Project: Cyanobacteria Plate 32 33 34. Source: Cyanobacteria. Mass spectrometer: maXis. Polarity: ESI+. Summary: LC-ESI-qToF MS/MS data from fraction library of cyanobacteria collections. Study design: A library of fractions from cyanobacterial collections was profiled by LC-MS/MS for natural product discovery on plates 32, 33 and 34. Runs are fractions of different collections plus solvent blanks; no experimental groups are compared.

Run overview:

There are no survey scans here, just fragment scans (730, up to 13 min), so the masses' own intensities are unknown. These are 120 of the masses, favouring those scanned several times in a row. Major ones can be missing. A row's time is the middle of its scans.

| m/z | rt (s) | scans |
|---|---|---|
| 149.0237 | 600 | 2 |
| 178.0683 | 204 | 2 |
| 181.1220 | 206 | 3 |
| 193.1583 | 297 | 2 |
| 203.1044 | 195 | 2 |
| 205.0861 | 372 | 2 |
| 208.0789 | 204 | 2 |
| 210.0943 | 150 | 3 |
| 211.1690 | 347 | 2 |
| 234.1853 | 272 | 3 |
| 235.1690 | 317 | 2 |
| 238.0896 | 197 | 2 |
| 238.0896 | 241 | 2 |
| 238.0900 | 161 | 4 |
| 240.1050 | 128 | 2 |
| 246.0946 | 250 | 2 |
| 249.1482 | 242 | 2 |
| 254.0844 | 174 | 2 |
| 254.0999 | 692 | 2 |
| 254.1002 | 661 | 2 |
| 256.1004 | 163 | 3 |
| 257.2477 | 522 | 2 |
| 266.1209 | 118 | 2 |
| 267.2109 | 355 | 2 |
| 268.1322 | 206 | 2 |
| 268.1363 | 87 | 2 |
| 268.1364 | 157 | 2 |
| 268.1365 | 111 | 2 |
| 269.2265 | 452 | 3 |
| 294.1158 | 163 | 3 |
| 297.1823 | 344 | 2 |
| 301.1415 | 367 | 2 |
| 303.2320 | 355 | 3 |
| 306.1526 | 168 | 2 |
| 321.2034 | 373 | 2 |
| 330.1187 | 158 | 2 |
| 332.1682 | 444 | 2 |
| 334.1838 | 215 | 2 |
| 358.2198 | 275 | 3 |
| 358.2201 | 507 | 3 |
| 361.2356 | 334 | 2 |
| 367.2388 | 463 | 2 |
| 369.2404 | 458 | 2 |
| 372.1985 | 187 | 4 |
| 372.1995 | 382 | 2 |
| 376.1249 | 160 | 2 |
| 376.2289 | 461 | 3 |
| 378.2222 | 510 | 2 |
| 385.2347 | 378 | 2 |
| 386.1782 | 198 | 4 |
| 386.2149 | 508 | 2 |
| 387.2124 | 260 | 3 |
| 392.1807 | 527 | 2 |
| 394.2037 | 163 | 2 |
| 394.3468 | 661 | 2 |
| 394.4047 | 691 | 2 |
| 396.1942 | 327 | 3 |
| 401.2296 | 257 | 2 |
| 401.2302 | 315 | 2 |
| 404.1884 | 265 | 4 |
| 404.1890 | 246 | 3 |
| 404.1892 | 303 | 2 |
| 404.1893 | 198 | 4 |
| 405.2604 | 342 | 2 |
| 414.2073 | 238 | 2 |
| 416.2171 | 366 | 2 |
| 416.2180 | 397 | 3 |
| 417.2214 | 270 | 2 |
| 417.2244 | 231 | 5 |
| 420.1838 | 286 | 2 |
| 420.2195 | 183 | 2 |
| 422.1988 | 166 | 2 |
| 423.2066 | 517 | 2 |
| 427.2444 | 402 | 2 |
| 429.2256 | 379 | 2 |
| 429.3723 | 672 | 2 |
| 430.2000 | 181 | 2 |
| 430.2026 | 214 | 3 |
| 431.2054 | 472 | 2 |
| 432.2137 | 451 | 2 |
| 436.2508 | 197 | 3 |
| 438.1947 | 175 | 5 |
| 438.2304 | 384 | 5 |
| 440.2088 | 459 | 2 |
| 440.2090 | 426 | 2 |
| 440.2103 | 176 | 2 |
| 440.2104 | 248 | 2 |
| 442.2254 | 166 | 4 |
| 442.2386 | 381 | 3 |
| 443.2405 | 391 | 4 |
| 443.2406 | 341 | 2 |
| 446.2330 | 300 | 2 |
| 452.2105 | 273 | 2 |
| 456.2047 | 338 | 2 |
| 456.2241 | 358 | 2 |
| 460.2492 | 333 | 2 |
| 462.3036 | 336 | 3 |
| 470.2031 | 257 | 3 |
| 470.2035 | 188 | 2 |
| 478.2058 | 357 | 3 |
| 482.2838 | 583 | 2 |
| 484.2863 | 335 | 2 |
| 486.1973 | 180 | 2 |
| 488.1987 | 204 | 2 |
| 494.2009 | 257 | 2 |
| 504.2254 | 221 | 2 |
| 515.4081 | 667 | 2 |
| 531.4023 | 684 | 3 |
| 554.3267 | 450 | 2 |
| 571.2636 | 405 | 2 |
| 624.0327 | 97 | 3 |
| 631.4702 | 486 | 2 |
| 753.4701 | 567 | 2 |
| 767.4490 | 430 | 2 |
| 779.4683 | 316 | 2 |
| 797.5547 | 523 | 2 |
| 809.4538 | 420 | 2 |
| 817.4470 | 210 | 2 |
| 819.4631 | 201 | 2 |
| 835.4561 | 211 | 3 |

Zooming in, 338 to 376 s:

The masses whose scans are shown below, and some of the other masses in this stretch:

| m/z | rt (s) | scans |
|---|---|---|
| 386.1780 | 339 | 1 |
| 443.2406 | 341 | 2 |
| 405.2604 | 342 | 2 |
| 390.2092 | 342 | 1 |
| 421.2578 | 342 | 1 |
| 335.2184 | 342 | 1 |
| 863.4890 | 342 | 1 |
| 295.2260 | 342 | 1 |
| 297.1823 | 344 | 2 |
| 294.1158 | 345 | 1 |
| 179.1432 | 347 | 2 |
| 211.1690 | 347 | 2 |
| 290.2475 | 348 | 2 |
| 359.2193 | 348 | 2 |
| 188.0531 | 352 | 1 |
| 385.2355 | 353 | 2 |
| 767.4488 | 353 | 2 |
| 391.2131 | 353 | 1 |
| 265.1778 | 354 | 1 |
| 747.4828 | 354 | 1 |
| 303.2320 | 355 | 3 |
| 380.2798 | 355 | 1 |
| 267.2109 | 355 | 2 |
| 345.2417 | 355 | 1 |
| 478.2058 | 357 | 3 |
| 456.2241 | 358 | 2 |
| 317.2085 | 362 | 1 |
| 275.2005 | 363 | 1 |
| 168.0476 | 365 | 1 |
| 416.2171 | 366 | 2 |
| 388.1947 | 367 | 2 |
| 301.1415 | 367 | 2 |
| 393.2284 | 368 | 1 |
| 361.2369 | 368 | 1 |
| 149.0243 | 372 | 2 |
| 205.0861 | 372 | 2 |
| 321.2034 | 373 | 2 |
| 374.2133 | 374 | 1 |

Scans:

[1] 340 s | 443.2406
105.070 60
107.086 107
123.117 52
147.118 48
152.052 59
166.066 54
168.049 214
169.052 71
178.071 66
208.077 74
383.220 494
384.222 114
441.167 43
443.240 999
The ion is C24H36NaO6+. Confidence 0.97.
Peak assignments: 443.240 precursor | 383.220 C22H32NaO4+ loss of C2H4O2 | 123.117 C9H15+ | 107.086 C8H11+ | 105.070 C8H9+

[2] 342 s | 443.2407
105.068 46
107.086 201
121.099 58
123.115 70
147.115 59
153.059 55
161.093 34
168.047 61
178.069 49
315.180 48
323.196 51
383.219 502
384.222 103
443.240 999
The ion is C24H36NaO6+. Confidence 0.94. Class: Prenol lipids.
Peak assignments: 443.240 precursor | 383.219 C22H32NaO4+ loss of C2H4O2 | 323.196 C20H28NaO2+ | 315.180 C16H27O6+ | 161.093 C9H14NaO+ | 107.086 C8H11+

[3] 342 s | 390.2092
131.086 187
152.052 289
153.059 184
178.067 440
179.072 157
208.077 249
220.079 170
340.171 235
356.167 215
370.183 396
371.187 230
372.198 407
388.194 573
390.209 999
Precursor loses H2O to 372.198. Small ions: 131.086 C10H11+. Tentative formulas, best first: C22H32NO3S+ 0.32. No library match.

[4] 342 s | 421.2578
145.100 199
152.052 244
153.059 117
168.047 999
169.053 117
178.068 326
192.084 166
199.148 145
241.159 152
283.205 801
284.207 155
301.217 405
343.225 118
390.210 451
Tentative composition C24H37O6+. Some main peaks are unassigned, so the spectrum may be mixed.

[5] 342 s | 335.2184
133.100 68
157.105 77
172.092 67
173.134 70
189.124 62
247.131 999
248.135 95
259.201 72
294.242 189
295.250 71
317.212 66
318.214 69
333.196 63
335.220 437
Tentative composition C18H32NaO4+. This scan alone may not settle the call. Confidence 0.70.
Peak assignments: 335.220 precursor | 247.131 C13H20NaO3+ loss of C5H12O | 189.124 C11H18NaO+

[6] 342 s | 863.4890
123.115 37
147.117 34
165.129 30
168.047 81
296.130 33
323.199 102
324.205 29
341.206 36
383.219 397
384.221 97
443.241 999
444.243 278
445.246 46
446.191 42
Tentative composition C48H72NaO12+. Confidence 0.83.

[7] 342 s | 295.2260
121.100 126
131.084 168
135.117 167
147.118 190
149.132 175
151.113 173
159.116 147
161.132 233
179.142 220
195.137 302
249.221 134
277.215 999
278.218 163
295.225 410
The ion is C18H31O3+. Confidence 1.00.
Peak assignments: 295.225 precursor | 277.215 C18H29O2+ loss of H2O | 249.221 C17H29O+ loss of CH2O2 | 195.137 C12H19O2+ | 179.142 C12H19O+ | 161.132 C12H17+ | 159.116 C12H15+ | 149.132 C11H17+ | 147.118 C11H15+ | 135.117 C10H15+

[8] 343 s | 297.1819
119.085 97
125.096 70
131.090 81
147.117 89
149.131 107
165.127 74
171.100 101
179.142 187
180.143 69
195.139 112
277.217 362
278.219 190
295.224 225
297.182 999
Tentative composition C18H26NaO2+. Another ion of the same compound would help confirm this.

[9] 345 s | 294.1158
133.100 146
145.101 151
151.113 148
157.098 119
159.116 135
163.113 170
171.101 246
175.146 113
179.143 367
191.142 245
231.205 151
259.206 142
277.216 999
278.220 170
Small ions: 163.113 C11H15O+, 151.113 C10H15O+, 145.101 C11H13+. No confident formula. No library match.

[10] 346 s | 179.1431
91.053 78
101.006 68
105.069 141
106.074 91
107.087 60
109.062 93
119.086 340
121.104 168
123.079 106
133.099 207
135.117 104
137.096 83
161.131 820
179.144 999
The ion is C12H19O+. May be an in-source fragment. Confidence 0.97.
Peak assignments: 179.144 precursor | 161.131 C12H17+ loss of H2O | 137.096 C9H13O+ loss of C3H6 | 135.117 C10H15+ loss of C2H4O | 119.086 C9H11+ loss of C3H8O | 91.053 C7H7+ loss of C5H12O

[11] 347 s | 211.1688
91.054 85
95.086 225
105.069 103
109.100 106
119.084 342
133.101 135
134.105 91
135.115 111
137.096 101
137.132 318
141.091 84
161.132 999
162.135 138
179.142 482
Tentatively the lipid FA 12:2 methyl ester (C13H22O2, [M+H]+). Confidence 0.52.
Peak assignments: 179.142 C12H19O+ loss of CH4O | 161.132 C12H17+ | 141.091 C8H13O2+ loss of C5H10 | 137.132 C10H17+ loss of C3H6O2 | 137.096 C9H13O+ loss of C4H10O | 133.101 C10H13+ | 105.069 C8H9+ | 95.086 C7H11+ | 91.054 C7H7+

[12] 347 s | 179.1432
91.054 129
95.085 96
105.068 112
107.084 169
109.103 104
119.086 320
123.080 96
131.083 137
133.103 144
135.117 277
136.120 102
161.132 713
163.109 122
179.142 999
The ion is C12H19O+. May be an in-source fragment. Confidence 1.00.
Peak assignments: 179.142 precursor | 161.132 C12H17+ loss of H2O | 135.117 C10H15+ loss of C2H4O | 123.080 C8H11O+ loss of C4H8 | 119.086 C9H11+ loss of C3H8O | 107.084 C8H11+ loss of C4H8O | 95.085 C7H11+ loss of C5H8O | 91.054 C7H7+ loss of C5H12O

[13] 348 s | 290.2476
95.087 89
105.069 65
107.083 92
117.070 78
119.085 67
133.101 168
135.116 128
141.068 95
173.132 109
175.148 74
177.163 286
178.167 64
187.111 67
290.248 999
Tentative composition C19H32NO+.

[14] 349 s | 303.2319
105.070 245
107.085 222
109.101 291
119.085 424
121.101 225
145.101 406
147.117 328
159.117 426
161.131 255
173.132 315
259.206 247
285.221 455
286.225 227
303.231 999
The ion is C20H31O2+. Confidence 1.00.
Peak assignments: 303.231 precursor | 285.221 C20H29O+ loss of H2O | 259.206 C18H27O+ loss of C2H4O | 173.132 C13H17+ | 159.117 C12H15+ | 147.117 C11H15+ | 145.101 C11H13+ | 121.101 C9H13+ | 119.085 C9H11+ | 109.101 C8H13+ | 107.085 C8H11+ | 105.070 C8H9+

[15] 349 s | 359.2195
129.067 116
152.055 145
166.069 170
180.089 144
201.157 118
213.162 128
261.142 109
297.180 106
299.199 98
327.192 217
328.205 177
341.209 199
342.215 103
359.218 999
Tentative composition C20H32NaO4+.

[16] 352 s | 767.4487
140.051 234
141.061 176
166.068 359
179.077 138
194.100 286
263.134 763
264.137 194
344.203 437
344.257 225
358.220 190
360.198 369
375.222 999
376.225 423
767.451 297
No confident formula. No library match.

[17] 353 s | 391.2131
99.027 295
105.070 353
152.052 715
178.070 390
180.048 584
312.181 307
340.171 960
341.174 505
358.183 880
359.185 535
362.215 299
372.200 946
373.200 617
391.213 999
Precursor loses H2O to 373.200, CH4O to 359.185. Small ions: 105.070 C8H9+. No confident formula. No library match.

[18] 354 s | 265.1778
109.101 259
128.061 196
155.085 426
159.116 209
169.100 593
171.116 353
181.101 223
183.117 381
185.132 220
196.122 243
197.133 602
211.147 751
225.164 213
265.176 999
Small ions: 159.116 C12H15+, 109.101 C8H13+. No confident formula. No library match.

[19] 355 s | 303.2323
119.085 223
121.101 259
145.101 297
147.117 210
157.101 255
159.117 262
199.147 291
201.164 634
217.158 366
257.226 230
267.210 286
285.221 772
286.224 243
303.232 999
The ion is C20H31O2+. Confidence 1.00.
Peak assignments: 303.232 precursor | 285.221 C20H29O+ loss of H2O | 267.210 C20H27+ loss of 2 H2O | 257.226 C19H29+ loss of CH2O2 | 217.158 C15H21O+ loss of C5H10O | 201.164 C15H21+ | 199.147 C15H19+ | 159.117 C12H15+ | 157.101 C12H13+ | 147.117 C11H15+ | 145.101 C11H13+ | 121.101 C9H13+ | 119.085 C9H11+

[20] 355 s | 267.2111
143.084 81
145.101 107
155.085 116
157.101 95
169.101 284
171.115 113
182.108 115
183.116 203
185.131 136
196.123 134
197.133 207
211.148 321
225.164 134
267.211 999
The ion is C20H27+. Confidence 1.00.
Peak assignments: 267.211 precursor | 225.164 C17H21+ loss of C3H6 | 211.148 C16H19+ loss of C4H8 | 197.133 C15H17+ loss of C5H10 | 185.131 C14H17+ loss of C6H10 | 183.116 C14H15+ loss of C6H12 | 182.108 C14H14+• | 169.101 C13H13+ loss of C7H14 | 157.101 C12H13+ | 155.085 C12H11+ | 145.101 C11H13+

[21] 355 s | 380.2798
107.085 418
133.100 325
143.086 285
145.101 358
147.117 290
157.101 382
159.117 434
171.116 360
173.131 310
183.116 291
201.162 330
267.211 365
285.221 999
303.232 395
Tentative composition C22H38NO4+. Confidence 0.86.
Peak assignments: 303.232 C20H31O2+ loss of C2H7NO2 | 285.221 C20H29O+ | 267.211 C20H27+ | 201.162 C15H21+ | 183.116 C14H15+ | 171.116 C13H15+ | 159.117 C12H15+ | 157.101 C12H13+ | 147.117 C11H15+ | 145.101 C11H13+ | 143.086 C11H11+ | 133.100 C10H13+ | 107.085 C8H11+

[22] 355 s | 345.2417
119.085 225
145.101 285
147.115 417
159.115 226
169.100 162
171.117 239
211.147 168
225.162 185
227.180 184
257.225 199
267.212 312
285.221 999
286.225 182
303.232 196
Precursor loses C2H4O2 to 285.221. Small ions: 171.117 C13H15+, 145.101 C11H13+, 119.085 C9H11+. No confident formula. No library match.

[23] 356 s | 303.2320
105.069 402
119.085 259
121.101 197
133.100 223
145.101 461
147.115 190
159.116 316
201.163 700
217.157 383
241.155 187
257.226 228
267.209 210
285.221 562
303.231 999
The ion is C20H31O2+. Confidence 1.00.
Peak assignments: 303.231 precursor | 285.221 C20H29O+ loss of H2O | 267.209 C20H27+ loss of 2 H2O | 257.226 C19H29+ loss of CH2O2 | 217.157 C15H21O+ loss of C5H10O | 201.163 C15H21+ | 159.116 C12H15+ | 145.101 C11H13+ | 133.100 C10H13+ | 121.101 C9H13+ | 119.085 C9H11+ | 105.069 C8H9+

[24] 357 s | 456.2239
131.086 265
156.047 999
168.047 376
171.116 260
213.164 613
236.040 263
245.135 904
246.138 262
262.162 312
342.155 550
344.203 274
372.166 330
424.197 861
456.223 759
Precursor loses CH4O to 424.197. Small ions: 171.116 C13H15+, 131.086 C10H11+. No confident formula. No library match.

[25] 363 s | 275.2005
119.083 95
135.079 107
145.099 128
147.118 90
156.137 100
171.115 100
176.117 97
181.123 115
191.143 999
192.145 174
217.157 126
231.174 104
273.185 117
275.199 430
The ion is C18H27O2+. Confidence 1.00.
Peak assignments: 275.199 precursor | 231.174 C16H23O+ loss of C2H4O | 217.157 C15H21O+ loss of C3H6O | 191.143 C13H19O+ loss of C5H8O | 181.123 C11H17O2+ loss of C7H10 | 135.079 C9H11O+

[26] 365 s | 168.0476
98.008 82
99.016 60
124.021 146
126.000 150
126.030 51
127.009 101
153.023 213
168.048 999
Tentative composition C8H10NOS+. This spectrum alone may not be enough to confirm it.

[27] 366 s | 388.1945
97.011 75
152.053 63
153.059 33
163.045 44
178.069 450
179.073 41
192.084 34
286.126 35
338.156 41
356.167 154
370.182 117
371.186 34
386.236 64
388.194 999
Tentative composition C22H30NO3S+. Confidence 0.59.
Peak assignments: 388.194 precursor | 370.182 C22H28NO2S+ loss of H2O | 356.167 C21H26NO2S+ loss of CH4O | 338.156 C21H24NOS+ | 286.126 C17H20NOS+ | 192.084 C11H14NS+ | 178.069 C10H12NS+ | 97.011 C5H5S+

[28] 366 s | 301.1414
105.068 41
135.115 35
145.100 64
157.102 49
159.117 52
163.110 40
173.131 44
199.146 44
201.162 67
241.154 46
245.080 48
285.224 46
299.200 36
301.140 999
The ion is C16H22NaO4+. Confidence 0.97.
Peak assignments: 301.140 precursor | 163.110 C9H16NaO+ | 159.117 C12H15+

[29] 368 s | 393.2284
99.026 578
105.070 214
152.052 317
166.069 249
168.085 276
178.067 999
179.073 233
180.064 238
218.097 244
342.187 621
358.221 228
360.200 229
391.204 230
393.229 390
Small ions: 105.070 C8H9+. No confident formula. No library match.

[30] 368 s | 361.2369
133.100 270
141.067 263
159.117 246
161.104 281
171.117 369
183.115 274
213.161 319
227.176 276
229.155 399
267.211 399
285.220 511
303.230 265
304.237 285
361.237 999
The ion is C22H33O4+.

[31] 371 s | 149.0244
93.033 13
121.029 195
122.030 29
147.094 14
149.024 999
Tentative composition C8H5O3+. Confidence 0.89.
Peak assignments: 149.024 precursor | 121.029 C7H5O2+ loss of CO | 93.033 C6H5O+ loss of C2O2

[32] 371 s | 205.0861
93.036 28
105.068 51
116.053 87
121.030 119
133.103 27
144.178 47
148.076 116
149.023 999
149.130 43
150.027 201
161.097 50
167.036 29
Ion C12H13O3+, likely [M+H]+ of C12H12O3; structure open. Confidence 0.81.
Peak assignments: 161.097 C11H13O+ loss of CO2 | 149.023 C8H5O3+ loss of C4H8

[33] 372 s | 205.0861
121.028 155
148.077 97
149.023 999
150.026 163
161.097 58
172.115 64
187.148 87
The ion is C12H13O3+. Confidence 0.99.
Peak assignments: 161.097 C11H13O+ loss of CO2 | 149.023 C8H5O3+ loss of C4H8 | 121.028 C7H5O2+ loss of C5H8O
Structure candidates for C12H14O4 [M+H-H2O]+, most likely first: 41% Monobutyl phthalate, CCCCOC(=O)c1ccccc1C(=O)O | 59% not listed

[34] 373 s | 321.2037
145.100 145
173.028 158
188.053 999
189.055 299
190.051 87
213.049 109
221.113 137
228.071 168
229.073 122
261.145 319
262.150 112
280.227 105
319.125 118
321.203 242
No confident formula. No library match.

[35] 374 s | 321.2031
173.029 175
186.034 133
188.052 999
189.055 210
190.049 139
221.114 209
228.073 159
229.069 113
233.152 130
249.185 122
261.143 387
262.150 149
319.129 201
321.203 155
No confident formula. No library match.

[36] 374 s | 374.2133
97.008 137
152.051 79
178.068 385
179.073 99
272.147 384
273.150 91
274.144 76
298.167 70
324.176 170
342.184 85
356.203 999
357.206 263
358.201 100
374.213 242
[M+H]+ of C22H28FNO3; best candidate, uncertain: Volinanserin, COc1cccc(C(O)C2CCN(CCc3ccc(F)cc3)CC2)c1OC. Confidence 0.62. Class: Benzene and substituted derivatives.
Peak assignments: 374.213 precursor | 356.203 C22H27FNO2+ loss of H2O | 342.184 C21H25FNO2+ loss of CH4O | 324.176 C21H23FNO+ | 274.144 C16H20NO3+ | 97.008 C5H2FO+
Structure candidates for C22H28FNO3 [M+H]+, most likely first: 62% Volinanserin, COc1cccc(C(O)C2CCN(CCc3ccc(F)cc3)CC2)c1OC | 38% not listed

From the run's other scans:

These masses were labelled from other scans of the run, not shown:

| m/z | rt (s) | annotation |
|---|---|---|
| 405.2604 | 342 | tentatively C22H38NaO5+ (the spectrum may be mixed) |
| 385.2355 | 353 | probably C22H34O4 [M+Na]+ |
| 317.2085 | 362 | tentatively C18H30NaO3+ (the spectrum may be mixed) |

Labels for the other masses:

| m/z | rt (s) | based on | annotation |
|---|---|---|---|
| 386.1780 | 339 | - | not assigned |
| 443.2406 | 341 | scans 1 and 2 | C24H36NaO6+ |
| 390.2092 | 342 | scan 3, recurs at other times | not assigned (perhaps background, or a peak's tail) |
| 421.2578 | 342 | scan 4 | tentatively C24H37O6+ (the spectrum may be mixed) |
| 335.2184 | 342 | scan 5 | tentatively C18H32NaO4+ |
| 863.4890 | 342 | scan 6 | tentatively C48H72NaO12+ |
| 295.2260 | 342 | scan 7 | C18H31O3+ |
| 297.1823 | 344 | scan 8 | tentatively C18H26NaO2+ |
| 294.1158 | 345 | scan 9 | not assigned |
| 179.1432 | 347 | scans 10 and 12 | probably C12H19O+ |
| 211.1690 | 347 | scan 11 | tentatively FA 12:2 methyl ester, C13H22O2 [M+H]+ |
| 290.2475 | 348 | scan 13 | tentatively C19H32NO+ |
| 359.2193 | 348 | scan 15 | tentatively C20H32NaO4+ |
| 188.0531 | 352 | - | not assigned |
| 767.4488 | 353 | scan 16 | not assigned |
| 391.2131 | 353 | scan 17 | not assigned |
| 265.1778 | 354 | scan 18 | not assigned |
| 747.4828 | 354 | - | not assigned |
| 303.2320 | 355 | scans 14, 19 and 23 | C20H31O2+ |
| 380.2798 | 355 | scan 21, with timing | probably [M+NH4]+ of the molecule that gives 385.2355 (C22H34O4) |
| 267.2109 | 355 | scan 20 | C20H27+ |
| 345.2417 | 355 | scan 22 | not assigned |
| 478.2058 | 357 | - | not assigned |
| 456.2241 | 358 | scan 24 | not assigned |
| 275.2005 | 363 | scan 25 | C18H27O2+ |
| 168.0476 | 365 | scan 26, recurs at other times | tentatively C8H10NOS+ (perhaps background, or a peak's tail) |
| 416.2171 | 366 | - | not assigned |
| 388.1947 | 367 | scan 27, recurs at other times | tentatively C22H30NO3S+ (perhaps background, or a peak's tail) |
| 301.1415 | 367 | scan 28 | C16H22NaO4+ |
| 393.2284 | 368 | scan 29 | not assigned |
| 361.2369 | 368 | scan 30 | probably C22H33O4+ |
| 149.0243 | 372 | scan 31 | tentatively C8H5O3+ |
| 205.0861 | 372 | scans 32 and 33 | probably C12H12O3 [M+H]+ |
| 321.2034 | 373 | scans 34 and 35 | not assigned |
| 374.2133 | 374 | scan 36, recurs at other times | tentatively Volinanserin, C22H28FNO3 [M+H]+ (perhaps background, or a peak's tail) |

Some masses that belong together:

- At 353 s, 2 masses probably come from one molecule, C22H34O4: 385.2355 [M+Na]+ and 380.2798 [M+NH4]+.